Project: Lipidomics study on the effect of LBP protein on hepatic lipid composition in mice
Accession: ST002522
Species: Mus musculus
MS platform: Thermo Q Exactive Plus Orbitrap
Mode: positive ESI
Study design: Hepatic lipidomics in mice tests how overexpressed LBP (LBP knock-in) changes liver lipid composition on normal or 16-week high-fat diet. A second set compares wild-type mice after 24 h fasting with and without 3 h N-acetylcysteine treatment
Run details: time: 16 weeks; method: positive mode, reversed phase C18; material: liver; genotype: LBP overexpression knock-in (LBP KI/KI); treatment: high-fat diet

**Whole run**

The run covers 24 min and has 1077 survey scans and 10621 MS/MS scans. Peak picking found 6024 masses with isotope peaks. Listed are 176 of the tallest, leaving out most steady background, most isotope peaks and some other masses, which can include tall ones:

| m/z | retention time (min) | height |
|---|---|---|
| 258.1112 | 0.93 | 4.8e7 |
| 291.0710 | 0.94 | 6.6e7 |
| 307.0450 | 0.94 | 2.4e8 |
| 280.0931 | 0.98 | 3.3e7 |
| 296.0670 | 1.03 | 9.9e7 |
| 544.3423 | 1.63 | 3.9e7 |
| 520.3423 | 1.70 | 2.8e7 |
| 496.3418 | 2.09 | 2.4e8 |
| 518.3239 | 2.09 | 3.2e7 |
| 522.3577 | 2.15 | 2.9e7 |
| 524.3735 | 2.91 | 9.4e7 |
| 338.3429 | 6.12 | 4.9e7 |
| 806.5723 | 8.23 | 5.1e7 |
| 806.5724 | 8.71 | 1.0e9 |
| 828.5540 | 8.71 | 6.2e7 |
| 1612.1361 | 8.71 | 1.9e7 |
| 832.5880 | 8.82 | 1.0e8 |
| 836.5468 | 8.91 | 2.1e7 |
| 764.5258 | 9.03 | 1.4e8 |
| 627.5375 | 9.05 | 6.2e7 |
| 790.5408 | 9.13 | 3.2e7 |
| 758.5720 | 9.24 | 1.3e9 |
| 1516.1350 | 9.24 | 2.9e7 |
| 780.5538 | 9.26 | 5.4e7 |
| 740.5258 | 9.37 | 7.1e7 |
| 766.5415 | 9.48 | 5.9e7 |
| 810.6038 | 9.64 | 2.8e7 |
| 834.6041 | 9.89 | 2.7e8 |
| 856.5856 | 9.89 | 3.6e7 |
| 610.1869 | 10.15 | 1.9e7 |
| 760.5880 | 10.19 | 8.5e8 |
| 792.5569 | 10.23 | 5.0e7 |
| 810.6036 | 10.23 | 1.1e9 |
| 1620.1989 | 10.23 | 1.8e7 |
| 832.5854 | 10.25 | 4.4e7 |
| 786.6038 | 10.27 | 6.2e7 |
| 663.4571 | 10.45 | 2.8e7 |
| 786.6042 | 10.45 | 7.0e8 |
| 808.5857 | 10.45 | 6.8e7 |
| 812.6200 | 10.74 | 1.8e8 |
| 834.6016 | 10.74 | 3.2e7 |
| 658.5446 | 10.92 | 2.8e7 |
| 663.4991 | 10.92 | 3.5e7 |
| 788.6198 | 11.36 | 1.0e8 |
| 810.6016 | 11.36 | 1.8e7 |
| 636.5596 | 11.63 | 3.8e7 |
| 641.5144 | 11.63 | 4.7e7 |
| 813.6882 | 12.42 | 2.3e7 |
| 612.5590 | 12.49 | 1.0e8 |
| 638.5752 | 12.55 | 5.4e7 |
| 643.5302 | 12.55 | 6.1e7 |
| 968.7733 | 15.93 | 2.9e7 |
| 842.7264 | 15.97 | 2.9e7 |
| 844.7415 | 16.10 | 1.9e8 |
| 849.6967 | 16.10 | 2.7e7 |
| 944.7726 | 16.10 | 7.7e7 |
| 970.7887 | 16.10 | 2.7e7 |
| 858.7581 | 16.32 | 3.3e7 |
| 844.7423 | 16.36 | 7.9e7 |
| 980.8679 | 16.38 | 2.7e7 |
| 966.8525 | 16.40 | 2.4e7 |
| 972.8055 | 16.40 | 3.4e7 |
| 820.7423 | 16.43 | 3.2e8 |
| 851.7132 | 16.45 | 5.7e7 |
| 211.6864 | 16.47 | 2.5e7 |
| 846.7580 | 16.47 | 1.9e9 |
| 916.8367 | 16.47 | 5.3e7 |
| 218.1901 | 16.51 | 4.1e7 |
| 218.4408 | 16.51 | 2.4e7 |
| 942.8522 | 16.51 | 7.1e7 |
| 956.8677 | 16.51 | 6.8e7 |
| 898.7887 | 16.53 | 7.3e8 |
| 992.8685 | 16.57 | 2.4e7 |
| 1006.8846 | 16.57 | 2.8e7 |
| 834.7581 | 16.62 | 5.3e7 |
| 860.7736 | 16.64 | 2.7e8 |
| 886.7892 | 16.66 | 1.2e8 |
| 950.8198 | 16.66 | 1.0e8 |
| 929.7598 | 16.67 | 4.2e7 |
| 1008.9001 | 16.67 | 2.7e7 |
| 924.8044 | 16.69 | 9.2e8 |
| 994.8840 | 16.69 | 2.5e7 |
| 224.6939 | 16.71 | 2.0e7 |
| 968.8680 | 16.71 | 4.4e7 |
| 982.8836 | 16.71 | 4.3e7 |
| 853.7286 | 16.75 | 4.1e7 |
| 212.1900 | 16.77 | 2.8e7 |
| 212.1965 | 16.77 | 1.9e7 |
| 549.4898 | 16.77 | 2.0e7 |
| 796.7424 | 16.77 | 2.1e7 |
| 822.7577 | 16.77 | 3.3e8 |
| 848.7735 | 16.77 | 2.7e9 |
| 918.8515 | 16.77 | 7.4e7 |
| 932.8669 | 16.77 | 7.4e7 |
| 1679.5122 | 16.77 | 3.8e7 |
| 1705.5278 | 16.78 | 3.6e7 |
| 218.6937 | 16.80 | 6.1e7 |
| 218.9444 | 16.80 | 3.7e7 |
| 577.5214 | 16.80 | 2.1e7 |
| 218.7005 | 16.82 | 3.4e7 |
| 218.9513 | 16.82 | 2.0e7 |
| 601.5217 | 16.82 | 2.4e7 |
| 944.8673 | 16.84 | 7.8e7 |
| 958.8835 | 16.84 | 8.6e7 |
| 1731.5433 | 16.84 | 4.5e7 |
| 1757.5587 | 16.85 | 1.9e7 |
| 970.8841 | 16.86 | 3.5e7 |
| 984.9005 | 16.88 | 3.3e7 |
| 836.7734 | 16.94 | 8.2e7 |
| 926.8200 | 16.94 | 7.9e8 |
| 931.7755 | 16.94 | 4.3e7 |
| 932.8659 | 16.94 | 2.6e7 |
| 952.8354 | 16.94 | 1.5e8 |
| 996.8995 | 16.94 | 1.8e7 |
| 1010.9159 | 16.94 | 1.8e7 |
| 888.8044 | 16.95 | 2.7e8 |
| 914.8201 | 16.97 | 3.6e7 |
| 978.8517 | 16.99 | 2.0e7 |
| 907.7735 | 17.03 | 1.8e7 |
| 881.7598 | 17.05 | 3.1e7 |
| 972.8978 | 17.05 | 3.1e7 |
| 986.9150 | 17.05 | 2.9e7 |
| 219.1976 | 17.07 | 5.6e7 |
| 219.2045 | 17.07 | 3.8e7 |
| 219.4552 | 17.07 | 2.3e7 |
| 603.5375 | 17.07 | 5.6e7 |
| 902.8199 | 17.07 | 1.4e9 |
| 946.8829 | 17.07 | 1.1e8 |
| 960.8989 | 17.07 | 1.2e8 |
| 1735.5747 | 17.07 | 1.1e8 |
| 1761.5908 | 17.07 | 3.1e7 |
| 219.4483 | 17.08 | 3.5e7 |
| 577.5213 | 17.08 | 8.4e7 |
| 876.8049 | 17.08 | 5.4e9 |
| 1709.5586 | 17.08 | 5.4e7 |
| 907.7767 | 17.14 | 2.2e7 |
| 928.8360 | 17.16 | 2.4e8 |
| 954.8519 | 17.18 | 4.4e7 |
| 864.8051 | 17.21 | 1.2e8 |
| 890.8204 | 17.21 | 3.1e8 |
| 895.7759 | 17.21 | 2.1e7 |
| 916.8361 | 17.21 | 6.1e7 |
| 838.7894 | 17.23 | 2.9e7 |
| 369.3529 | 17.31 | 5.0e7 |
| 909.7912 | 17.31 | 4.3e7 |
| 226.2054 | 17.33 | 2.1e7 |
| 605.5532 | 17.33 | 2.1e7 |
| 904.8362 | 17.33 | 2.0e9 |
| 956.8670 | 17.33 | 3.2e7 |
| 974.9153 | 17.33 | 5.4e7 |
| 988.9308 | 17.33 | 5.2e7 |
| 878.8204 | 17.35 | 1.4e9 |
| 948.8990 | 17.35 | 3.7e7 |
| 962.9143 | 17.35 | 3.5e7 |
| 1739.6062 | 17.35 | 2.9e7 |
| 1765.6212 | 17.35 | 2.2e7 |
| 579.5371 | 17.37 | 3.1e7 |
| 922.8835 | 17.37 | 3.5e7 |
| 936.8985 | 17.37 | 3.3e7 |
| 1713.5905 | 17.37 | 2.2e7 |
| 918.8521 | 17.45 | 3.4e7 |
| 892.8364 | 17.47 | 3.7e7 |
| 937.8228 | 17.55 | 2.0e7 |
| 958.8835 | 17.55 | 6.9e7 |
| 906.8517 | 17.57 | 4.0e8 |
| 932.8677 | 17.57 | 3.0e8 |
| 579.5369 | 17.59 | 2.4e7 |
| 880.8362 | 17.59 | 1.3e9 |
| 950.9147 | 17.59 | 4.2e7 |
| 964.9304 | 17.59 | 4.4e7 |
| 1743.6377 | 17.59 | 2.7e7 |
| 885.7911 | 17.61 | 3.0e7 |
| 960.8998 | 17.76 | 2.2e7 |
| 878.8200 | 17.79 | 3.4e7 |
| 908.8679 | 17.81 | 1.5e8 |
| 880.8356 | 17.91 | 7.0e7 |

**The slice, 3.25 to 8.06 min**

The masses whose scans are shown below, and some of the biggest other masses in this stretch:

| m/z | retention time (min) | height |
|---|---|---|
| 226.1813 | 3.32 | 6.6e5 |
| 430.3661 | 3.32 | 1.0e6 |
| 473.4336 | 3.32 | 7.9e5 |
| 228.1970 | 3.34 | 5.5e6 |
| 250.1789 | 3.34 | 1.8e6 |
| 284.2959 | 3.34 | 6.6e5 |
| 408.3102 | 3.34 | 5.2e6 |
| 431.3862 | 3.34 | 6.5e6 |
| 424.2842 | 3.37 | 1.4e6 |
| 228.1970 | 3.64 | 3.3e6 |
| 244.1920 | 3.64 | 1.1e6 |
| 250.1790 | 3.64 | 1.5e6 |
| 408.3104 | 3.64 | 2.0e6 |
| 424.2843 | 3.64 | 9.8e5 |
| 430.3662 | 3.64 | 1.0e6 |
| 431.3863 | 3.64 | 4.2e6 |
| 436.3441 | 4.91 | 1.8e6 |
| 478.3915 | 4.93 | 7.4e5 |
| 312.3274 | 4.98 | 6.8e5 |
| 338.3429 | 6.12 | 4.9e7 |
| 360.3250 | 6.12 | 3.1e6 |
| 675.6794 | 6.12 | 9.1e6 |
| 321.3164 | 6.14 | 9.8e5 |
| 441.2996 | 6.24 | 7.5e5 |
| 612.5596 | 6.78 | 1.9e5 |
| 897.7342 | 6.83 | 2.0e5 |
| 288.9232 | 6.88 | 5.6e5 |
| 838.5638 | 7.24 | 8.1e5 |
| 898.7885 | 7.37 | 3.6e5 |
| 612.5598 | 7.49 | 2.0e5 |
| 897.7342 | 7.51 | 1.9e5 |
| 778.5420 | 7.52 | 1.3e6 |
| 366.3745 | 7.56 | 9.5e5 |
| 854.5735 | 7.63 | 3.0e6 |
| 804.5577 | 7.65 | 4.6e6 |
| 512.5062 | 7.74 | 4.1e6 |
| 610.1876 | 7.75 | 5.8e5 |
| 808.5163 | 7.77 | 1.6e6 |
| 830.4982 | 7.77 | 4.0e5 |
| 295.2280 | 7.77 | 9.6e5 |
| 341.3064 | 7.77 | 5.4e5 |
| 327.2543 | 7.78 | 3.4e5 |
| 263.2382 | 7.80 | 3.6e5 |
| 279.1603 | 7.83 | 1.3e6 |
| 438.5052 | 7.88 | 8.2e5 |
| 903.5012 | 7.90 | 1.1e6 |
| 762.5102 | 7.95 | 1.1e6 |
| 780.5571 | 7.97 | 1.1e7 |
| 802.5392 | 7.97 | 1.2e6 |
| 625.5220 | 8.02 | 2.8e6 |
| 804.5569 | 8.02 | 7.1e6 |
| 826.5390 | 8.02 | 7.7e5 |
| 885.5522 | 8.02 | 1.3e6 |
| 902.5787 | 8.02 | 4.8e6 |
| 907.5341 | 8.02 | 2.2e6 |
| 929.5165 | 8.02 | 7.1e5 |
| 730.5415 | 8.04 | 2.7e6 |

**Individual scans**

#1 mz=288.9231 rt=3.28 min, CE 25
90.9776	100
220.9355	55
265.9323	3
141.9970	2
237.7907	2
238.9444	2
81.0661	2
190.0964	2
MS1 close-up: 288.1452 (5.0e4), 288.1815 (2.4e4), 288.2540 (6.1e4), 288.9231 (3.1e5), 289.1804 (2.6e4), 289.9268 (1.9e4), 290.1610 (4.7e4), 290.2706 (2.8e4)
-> Reads as inorganic or metal-containing ion.

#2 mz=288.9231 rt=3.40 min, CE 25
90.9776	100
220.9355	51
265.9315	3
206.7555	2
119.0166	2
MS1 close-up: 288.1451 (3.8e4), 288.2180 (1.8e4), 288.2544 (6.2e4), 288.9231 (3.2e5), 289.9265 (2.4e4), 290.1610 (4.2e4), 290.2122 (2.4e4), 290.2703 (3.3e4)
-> Reads as inorganic or metal-containing ion.

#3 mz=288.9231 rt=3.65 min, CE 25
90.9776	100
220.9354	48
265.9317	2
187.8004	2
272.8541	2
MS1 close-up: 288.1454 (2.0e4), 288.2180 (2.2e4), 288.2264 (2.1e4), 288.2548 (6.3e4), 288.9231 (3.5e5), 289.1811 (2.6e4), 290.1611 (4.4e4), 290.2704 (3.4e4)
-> Reads as inorganic or metal-containing ion.

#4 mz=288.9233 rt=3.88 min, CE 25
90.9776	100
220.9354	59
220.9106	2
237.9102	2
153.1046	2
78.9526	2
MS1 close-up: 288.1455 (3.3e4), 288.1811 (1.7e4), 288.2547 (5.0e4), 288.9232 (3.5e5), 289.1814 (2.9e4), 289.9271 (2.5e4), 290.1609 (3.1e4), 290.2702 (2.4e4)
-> Reads as inorganic or metal-containing ion.

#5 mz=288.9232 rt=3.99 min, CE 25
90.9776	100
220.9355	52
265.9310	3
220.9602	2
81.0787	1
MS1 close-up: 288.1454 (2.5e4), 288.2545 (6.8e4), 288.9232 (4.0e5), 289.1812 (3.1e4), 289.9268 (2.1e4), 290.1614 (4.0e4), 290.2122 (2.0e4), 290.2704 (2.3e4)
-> Reads as inorganic or metal-containing ion.

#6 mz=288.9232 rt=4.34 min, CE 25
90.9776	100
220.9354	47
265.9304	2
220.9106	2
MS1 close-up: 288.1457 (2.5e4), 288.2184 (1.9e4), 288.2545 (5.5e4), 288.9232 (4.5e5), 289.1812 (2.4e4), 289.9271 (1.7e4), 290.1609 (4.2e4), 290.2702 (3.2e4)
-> Reads as inorganic or metal-containing ion.

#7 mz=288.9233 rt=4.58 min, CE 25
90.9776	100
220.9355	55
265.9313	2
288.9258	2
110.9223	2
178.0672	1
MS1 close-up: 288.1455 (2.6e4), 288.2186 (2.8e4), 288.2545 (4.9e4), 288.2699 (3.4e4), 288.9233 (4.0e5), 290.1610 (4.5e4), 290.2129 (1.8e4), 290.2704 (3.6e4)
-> Reads as inorganic or metal-containing ion.

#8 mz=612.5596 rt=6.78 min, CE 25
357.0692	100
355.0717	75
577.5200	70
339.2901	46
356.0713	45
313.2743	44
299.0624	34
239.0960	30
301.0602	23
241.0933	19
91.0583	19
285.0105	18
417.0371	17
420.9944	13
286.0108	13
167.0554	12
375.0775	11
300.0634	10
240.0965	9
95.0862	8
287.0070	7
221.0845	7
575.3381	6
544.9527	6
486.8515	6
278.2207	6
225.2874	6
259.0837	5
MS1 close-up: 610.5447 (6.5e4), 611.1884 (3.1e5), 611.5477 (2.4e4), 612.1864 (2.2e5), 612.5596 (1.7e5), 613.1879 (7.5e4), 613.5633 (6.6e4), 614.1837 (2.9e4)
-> Ion formula C37H74NO5+; adduct and structure open. This scan alone may not settle the call. Much of the strong signal is not assigned to this ion. The spectrum may be mixed.

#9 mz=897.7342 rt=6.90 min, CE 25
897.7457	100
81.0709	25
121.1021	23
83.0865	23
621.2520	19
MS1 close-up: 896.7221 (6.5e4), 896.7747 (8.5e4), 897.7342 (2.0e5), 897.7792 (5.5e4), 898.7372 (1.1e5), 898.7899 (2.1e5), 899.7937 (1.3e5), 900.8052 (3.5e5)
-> Best ion formula, uncertain: C55H102KO6+.

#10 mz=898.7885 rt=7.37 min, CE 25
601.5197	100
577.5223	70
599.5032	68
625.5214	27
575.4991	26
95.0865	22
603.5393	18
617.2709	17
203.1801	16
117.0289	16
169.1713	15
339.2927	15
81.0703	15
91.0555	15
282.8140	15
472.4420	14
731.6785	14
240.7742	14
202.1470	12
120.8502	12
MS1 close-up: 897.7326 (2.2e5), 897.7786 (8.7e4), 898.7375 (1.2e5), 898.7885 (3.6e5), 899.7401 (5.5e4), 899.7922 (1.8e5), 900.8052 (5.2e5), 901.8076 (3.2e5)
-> Ion formula C57H104NO6+; adduct and structure open.

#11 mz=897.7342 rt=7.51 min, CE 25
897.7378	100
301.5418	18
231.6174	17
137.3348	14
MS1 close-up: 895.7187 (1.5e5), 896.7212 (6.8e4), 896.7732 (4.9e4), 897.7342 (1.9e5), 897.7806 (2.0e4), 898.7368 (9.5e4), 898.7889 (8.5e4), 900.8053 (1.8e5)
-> Ion formula C55H102KO6+; adduct and structure open. Another ion of the same compound would help confirm this.

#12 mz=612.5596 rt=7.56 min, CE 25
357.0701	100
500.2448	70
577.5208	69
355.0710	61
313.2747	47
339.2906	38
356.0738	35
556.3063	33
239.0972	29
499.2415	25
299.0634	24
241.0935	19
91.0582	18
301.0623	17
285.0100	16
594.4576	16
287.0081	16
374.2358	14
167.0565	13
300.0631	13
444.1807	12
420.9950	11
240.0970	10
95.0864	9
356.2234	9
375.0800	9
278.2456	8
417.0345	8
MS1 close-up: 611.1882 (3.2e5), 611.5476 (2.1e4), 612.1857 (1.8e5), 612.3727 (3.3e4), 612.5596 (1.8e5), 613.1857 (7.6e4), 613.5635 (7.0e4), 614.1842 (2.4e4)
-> Fragments with one fitting formula: 95.0864 C7H11+. The spectrum may be mixed.

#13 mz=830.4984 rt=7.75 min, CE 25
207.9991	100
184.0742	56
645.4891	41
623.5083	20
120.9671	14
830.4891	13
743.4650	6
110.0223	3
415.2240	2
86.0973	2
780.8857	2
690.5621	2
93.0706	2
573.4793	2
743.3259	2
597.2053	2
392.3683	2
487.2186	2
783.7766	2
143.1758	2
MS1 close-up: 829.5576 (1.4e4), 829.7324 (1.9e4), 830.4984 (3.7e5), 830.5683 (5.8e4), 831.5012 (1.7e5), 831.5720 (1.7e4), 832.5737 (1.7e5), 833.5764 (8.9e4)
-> Ion C44H74NNaO10P+, likely [M+Na]+ of C44H74NO10P; structure open. Class: Glycerophospholipids.

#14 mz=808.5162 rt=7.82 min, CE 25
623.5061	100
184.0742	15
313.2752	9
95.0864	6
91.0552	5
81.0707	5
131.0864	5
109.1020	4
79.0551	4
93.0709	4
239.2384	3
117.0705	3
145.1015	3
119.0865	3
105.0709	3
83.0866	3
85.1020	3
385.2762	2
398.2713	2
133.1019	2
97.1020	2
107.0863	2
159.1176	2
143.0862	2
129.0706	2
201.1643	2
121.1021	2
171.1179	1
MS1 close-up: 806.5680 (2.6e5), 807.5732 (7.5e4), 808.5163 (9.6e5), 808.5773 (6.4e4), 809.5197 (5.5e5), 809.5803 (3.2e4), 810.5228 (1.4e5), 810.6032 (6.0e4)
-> Elutes with scan 13, and together they fit one molecule, C44H74NO10P, as [M+Na]+ there and [M+H]+ here. [M+H]+ of PS 38:6, C44H74NO10P (rule-based lipid annotation). Only the total of carbons and double bonds is known.

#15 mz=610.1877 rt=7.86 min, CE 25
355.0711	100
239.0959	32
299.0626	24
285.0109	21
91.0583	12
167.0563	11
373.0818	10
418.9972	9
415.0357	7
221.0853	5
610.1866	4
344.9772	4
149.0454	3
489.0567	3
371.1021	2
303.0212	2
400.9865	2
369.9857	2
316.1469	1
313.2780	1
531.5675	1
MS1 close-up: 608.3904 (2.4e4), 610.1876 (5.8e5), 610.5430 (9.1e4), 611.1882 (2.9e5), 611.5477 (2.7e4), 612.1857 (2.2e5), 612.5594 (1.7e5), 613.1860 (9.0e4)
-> Reads as siloxane background ion.

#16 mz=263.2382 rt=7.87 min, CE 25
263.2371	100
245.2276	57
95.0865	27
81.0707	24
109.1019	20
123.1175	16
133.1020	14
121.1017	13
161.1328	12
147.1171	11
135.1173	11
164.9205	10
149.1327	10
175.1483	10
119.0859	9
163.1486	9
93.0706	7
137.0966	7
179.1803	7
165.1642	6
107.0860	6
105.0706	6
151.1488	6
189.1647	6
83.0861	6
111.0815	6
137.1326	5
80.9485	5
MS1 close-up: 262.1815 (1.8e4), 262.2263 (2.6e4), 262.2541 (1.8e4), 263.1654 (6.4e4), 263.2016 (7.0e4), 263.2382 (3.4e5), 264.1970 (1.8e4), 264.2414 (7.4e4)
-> Neutral losses: H2O to 245.2276. Fragments with one fitting formula: 133.1020 C10H13+, 123.1175 C9H15+, 109.1019 C8H13+, 95.0865 C7H11+, 81.0707 C6H9+. Candidate ion formulas, none certain: C18H31O+ 0.95.

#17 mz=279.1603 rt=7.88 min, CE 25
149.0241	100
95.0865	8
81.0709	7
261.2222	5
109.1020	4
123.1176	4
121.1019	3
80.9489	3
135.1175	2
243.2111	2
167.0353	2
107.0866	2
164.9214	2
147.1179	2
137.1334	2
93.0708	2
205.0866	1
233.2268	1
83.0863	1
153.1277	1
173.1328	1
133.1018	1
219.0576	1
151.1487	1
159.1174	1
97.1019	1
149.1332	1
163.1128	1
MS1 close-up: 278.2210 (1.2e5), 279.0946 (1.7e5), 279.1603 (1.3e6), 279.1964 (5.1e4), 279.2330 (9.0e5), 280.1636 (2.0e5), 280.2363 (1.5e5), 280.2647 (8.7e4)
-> Ion C16H23O4+, likely [M+H]+ of C16H22O4; structure open. Class: Benzene and substituted derivatives.

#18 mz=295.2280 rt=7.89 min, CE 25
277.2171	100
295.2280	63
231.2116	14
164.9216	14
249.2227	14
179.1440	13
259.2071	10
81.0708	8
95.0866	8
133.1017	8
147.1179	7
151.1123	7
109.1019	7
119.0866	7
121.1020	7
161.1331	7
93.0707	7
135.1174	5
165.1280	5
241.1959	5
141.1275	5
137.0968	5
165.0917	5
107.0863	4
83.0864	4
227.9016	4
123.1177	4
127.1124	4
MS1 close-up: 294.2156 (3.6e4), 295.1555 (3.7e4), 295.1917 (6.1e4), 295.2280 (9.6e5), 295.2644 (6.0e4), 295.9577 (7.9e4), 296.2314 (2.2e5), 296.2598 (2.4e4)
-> Neutral losses: 2 H2O to 259.2071, CH2O2 to 249.2227, CH2O2 + H2O to 231.2116. Ion formula C18H31O3+; adduct and structure open.

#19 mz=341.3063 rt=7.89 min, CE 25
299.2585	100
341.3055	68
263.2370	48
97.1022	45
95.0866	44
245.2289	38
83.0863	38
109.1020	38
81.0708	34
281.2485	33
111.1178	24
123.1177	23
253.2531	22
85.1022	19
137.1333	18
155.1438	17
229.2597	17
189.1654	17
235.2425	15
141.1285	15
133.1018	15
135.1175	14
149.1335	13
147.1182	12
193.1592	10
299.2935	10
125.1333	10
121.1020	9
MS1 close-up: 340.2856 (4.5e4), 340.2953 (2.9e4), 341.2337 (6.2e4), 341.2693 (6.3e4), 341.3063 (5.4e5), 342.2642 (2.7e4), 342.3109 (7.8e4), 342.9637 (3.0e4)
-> Fragments with one fitting formula: 109.1020 C8H13+, 97.1022 C7H13+, 95.0866 C7H11+, 83.0863 C6H11+, 81.0708 C6H9+.

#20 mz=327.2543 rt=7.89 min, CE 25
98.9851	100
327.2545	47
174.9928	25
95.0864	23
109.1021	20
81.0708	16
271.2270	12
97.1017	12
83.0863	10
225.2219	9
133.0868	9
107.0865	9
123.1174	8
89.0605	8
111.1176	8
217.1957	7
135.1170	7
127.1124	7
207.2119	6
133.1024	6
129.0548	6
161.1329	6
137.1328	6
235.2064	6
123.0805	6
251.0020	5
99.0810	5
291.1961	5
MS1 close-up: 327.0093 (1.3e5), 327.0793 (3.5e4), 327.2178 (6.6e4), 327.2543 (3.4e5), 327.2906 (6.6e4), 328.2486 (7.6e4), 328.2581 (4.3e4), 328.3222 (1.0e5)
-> Ion formula C19H35O4+; adduct and structure open. This scan alone may not settle the call.

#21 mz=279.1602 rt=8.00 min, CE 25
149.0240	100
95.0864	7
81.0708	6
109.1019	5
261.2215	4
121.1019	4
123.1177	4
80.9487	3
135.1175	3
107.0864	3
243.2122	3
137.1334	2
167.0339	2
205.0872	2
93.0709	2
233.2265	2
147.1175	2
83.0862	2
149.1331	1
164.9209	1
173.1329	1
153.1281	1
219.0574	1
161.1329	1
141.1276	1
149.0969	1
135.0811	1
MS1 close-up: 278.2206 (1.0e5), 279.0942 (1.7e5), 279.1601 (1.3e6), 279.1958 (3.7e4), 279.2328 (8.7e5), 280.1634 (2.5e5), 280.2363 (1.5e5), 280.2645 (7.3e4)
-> Ion C16H23O4+, likely [M+H]+ of C16H22O4; structure open. Class: Benzene and substituted derivatives.

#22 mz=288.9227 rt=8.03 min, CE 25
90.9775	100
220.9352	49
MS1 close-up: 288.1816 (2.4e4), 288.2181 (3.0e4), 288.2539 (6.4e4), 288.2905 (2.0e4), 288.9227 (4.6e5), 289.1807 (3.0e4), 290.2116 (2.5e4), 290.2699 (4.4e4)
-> Reads as inorganic or metal-containing ion. This scan alone may not settle the call.

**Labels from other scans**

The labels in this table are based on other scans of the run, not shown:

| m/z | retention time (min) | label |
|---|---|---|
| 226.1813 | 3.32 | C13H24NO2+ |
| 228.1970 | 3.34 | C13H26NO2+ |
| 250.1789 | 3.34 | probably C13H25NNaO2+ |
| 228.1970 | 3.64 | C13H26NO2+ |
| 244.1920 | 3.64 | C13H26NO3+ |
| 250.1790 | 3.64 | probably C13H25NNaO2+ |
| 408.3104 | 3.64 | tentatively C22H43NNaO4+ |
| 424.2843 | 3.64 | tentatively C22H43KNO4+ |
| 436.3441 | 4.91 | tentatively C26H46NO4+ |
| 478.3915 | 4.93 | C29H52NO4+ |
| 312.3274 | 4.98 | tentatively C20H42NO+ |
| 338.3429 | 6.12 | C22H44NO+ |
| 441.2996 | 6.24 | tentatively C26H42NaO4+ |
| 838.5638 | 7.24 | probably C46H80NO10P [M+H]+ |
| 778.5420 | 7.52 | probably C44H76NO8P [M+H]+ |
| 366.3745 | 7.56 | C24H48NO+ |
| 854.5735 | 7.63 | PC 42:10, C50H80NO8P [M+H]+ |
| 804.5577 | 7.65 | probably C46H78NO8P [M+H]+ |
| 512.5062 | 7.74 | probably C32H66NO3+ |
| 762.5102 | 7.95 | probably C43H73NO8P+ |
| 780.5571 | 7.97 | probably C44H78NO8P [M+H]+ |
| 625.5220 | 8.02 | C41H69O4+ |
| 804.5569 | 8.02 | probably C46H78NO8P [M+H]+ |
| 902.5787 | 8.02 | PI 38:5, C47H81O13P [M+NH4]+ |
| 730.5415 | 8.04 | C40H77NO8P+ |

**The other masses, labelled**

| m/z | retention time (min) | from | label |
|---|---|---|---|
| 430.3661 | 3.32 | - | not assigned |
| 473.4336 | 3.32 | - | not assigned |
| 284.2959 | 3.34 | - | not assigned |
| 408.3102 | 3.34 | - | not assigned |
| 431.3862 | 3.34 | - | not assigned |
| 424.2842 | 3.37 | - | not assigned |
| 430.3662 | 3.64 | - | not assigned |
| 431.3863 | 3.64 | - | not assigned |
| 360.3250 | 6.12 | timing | probably [M+Na]+ of the molecule that gives 338.3429 (C22H43NO) |
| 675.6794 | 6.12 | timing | probably [2M+H]+ of the molecule that gives 338.3429 (C22H43NO) |
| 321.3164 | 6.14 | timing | probably [M+H-NH3]+ of the molecule that gives 338.3429 (C22H43NO) |
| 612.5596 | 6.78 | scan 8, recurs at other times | probably C37H74NO5+ (the spectrum may be mixed) (perhaps background, or a peak's tail) |
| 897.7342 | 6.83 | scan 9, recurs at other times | tentatively C55H102KO6+ (perhaps background, or a peak's tail) |
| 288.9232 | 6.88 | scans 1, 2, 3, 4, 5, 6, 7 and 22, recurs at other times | probably an inorganic or metal-containing ion (perhaps background, or a peak's tail) |
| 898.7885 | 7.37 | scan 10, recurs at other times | probably C57H104NO6+ (perhaps background, or a peak's tail) |
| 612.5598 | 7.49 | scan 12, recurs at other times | not assigned (perhaps background, or a peak's tail) |
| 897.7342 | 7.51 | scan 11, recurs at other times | probably C55H102KO6+ (perhaps background, or a peak's tail) |
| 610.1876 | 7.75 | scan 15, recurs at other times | probably a siloxane background ion (perhaps background, or a peak's tail) |
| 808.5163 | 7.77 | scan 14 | PS 38:6, C44H74NO10P [M+H]+ |
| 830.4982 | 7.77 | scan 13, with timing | probably [M+Na]+ of the molecule that gives 808.5163 (PS 38:6) |
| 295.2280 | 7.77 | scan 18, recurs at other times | probably C18H31O3+ (perhaps background, or a peak's tail) |
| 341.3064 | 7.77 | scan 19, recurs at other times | not assigned (perhaps background, or a peak's tail) |
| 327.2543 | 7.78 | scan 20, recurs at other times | probably C19H35O4+ (perhaps background, or a peak's tail) |
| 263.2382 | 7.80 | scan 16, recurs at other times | not assigned (perhaps background, or a peak's tail) |
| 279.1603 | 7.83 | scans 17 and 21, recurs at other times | probably C16H22O4 [M+H]+ (perhaps background, or a peak's tail) |
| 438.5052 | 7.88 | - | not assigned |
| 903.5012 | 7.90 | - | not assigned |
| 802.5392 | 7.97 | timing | probably [M+Na]+ of the molecule that gives 780.5571 (C44H78NO8P) |
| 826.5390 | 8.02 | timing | probably [M+Na]+ of the molecule that gives 804.5569 (C46H78NO8P) |
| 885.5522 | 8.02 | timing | probably [M+H]+ of the molecule that gives 902.5787 (PI 38:5) |
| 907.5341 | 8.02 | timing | probably [M+Na]+ of the molecule that gives 902.5787 (PI 38:5) |
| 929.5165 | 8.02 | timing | probably [M+2Na-H]+ of the molecule that gives 902.5787 (PI 38:5) |

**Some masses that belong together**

- At 6.12 min, 4 masses probably come from one molecule, C22H43NO: 338.3429 [M+H]+, 360.3250 [M+Na]+, 675.6794 [2M+H]+ and 321.3164 [M+H-NH3]+.
- At 7.77 min, 2 masses probably come from one molecule, PS 38:6 (C44H74NO10P): 808.5163 [M+H]+ and 830.4982 [M+Na]+.
- At 7.97 min, 2 masses probably come from one molecule, C44H78NO8P: 780.5571 [M+H]+ and 802.5392 [M+Na]+.
- At 8.02 min, 4 masses probably come from one molecule, PI 38:5 (C47H81O13P): 902.5787 [M+NH4]+, 885.5522 [M+H]+, 907.5341 [M+Na]+ and 929.5165 [M+2Na-H]+.
- At 8.02 min, 2 masses probably come from one molecule, C46H78NO8P: 804.5569 [M+H]+ and 826.5390 [M+Na]+.